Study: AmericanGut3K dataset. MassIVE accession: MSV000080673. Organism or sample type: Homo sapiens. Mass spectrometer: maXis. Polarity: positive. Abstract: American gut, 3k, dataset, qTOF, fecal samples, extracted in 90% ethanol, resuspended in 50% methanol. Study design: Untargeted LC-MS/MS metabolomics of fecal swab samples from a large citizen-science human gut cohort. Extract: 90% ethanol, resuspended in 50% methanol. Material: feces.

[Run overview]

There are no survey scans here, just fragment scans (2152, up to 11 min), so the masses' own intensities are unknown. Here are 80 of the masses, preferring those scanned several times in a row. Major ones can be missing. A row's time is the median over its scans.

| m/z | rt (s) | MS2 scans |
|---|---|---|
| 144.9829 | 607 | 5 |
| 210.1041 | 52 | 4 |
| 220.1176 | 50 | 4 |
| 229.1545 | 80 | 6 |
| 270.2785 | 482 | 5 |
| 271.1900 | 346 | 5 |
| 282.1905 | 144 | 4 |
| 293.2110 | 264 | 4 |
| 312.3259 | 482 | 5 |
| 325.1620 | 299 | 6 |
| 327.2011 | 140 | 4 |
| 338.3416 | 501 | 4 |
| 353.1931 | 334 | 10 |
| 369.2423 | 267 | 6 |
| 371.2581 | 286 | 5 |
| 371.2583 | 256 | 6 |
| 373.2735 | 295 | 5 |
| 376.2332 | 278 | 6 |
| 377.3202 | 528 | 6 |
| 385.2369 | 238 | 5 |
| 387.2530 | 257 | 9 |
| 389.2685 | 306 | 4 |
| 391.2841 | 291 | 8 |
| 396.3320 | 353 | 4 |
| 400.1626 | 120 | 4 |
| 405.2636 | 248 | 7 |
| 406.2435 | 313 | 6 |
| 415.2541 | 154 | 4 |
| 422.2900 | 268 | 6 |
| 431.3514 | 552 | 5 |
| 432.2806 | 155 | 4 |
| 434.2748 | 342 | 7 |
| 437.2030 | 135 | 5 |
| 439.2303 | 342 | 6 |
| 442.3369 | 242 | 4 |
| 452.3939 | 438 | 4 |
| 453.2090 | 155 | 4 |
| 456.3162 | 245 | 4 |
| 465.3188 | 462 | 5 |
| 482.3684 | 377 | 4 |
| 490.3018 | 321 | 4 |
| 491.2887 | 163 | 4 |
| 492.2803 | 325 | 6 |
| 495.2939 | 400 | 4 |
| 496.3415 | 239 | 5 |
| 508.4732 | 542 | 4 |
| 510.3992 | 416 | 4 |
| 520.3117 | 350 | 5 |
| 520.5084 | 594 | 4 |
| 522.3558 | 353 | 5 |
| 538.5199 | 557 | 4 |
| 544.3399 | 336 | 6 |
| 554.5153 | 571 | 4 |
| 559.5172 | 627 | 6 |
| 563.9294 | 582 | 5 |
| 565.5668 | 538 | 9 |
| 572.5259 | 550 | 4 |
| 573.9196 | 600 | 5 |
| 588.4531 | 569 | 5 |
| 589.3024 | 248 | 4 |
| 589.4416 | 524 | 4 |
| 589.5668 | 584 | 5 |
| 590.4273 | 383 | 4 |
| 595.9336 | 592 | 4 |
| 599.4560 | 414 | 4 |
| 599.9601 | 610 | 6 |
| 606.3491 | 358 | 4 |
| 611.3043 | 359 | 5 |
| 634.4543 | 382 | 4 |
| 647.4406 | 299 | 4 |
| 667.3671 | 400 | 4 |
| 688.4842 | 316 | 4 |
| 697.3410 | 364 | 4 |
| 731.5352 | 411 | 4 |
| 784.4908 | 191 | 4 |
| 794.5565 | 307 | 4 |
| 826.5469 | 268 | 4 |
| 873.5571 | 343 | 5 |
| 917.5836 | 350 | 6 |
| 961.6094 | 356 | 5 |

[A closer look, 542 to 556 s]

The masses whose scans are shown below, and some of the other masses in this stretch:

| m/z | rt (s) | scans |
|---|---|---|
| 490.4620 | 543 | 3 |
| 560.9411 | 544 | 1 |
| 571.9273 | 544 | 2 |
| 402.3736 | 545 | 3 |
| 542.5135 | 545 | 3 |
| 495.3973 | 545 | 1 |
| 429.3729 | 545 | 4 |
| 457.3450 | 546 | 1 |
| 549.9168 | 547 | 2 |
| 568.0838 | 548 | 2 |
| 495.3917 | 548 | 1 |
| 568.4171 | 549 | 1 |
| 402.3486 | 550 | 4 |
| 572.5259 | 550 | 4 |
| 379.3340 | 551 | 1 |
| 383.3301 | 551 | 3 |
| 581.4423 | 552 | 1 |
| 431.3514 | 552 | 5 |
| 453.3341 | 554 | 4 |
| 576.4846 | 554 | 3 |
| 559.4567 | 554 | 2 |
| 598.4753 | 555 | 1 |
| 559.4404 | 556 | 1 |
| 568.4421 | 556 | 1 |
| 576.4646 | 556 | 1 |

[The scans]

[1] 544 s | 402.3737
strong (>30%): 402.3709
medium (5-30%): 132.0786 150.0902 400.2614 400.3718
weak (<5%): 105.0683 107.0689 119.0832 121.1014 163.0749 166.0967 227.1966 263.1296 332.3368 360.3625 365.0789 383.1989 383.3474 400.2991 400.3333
Best ion formula, uncertain: C27H48NO+.

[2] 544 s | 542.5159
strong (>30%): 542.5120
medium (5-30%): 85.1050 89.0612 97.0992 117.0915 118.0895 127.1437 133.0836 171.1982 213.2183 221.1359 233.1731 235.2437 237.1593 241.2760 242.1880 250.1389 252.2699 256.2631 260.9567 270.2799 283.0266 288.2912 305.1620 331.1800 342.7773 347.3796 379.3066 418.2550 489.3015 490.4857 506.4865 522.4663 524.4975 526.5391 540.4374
The ion is C33H68NO4+. A better scan would help confirm this.

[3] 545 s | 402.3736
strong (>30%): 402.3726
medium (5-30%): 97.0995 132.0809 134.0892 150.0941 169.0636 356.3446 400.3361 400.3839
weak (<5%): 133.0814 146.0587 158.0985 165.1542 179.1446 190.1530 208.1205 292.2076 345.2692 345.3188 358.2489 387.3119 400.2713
Best ion formula, uncertain: C27H48NO+. A better scan would help confirm this.

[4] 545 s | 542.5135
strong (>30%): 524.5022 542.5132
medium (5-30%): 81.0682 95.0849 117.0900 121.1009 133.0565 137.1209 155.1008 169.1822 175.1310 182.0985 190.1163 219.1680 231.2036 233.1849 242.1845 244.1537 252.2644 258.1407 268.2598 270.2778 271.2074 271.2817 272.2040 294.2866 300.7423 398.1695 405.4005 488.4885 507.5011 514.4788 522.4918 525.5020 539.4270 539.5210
Best ion formula, uncertain: C33H68NO4+.

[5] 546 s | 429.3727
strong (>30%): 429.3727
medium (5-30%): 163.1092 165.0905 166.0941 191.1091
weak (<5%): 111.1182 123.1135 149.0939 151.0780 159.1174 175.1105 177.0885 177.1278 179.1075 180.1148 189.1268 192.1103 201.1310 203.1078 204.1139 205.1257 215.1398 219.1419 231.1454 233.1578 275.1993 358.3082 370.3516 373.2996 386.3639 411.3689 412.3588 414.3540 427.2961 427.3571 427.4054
The ion is C29H49O2+.

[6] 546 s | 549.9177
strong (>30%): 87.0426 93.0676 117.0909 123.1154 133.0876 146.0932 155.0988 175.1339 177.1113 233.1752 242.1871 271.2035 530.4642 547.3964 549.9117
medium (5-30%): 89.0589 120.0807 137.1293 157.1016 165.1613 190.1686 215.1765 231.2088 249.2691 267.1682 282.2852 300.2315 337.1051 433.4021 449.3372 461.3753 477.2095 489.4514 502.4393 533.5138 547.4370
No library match. No formula scored well. Fragments with one fitting formula: 157.1016 C12H13+, 120.0807 C8H10N+, 89.0589 C4H9O2+.

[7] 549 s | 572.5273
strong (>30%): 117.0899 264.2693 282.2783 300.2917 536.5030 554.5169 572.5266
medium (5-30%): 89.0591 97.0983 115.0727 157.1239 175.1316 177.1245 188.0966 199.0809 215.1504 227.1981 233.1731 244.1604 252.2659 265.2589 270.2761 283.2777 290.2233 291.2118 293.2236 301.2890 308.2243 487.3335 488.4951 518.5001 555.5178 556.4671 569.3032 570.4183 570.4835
Best ion formula, uncertain: C34H70NO5+.

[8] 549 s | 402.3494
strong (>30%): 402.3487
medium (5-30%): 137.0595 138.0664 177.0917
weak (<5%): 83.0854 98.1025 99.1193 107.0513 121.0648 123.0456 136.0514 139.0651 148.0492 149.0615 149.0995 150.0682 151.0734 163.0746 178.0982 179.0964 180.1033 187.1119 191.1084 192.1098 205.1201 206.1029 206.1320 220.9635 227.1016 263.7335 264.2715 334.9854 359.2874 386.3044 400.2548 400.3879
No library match. Candidate ion formulas, none certain: C23H49NO2P+, score 0.09.

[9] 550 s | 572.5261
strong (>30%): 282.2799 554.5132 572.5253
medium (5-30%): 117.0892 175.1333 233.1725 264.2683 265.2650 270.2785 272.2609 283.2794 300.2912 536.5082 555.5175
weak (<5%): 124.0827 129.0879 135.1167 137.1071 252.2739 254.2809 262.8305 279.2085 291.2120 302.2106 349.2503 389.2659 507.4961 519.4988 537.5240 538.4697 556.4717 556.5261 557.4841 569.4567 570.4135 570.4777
Tentatively the lipid Cer 34:0;O4 (C34H69NO5, [M+H]+). A better scan would help confirm this.
Fragment ions: m/z 135.1167 C10H15+; m/z 175.1333 C9H19O3+; m/z 264.2683 C18H34N+; m/z 270.2785 C17H36NO+; m/z 282.2799 C18H36NO+; m/z 554.5132 C34H68NO4+ (loss of H2O); m/z 572.5253 precursor

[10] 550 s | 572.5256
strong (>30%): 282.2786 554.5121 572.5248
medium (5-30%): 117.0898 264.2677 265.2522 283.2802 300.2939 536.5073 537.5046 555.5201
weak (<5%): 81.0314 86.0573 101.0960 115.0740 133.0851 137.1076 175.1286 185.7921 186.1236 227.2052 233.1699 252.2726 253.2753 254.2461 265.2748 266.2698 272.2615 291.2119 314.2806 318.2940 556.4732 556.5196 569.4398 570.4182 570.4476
Ion C34H70NO5+, likely [M+H]+ of C34H69NO5; structure open.
Fragment ions: m/z 101.0960 C6H13O+; m/z 117.0898 C6H13O2+; m/z 254.2461 C16H32NO+; m/z 264.2677 C18H34N+; m/z 265.2522 C18H33O+; m/z 282.2786 C18H36NO+; m/z 554.5121 C34H68NO4+ (loss of H2O); m/z 572.5248 precursor

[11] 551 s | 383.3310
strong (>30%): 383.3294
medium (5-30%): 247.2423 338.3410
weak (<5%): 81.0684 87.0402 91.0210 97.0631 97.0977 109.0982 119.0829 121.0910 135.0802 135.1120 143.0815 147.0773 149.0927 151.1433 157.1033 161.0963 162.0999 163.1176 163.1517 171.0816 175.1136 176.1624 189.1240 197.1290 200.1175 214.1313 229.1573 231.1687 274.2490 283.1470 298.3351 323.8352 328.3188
The ion is C27H43O+.

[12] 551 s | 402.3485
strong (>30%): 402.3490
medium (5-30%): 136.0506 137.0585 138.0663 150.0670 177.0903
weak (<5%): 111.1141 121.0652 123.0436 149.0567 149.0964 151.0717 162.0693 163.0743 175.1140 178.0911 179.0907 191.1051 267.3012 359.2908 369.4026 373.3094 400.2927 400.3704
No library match. No formula scored well. Fragments with one fitting formula: 149.0964 C10H13O+, 121.0652 C8H9O+.

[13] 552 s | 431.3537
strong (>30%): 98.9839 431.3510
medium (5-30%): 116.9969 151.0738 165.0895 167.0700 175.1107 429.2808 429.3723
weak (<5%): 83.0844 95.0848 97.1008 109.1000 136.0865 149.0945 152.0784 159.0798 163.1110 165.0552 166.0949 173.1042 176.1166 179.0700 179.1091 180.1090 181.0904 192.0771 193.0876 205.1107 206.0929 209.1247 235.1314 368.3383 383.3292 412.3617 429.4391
The ion is C28H47O3+. A better scan would help confirm this. Some main peaks are unassigned, so the spectrum may be mixed.

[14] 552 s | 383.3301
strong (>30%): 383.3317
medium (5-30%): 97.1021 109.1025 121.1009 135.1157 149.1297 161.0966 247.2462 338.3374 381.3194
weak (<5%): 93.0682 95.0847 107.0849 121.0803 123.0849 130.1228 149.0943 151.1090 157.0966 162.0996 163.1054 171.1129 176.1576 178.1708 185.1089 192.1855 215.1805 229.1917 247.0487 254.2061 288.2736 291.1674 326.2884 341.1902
The ion is C27H43O+.

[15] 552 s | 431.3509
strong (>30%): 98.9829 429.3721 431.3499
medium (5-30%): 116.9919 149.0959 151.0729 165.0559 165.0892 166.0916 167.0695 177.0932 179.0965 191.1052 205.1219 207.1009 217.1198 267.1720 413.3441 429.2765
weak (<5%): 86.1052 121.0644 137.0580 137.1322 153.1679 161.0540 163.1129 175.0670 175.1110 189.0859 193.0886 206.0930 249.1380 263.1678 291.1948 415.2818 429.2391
Best ion formula, uncertain: C28H47O3+. A better scan would help confirm this. Some main peaks are unassigned, so the spectrum may be mixed.

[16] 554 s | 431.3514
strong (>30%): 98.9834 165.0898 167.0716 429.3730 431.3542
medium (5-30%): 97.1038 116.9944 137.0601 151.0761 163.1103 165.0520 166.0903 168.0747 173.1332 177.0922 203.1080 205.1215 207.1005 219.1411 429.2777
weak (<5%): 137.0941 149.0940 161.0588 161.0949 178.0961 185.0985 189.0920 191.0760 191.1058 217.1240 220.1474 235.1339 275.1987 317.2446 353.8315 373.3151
The ion is C28H47O3+. A better scan would help confirm this.

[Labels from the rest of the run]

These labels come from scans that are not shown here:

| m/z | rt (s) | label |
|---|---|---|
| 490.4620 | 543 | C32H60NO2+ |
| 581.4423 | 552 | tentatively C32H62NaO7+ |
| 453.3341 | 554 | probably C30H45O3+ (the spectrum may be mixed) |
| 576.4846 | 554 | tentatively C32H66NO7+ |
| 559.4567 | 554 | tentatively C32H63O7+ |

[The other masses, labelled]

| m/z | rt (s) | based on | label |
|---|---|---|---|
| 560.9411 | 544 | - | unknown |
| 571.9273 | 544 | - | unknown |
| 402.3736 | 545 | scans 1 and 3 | tentatively C27H48NO+ |
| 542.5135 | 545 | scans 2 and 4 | probably C33H68NO4+ |
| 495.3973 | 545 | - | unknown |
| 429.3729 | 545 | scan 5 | probably C29H49O2+ |
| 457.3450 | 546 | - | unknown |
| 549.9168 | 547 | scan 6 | unknown |
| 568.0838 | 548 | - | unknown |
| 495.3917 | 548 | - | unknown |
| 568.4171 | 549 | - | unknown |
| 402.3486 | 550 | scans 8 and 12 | unknown |
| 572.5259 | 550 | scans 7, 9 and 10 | tentatively Cer 34:0;O4, C34H69NO5 [M+H]+ |
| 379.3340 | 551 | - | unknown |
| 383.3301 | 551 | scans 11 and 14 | probably C27H43O+ |
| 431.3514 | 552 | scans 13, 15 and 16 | probably C28H47O3+ (the spectrum may be mixed) |
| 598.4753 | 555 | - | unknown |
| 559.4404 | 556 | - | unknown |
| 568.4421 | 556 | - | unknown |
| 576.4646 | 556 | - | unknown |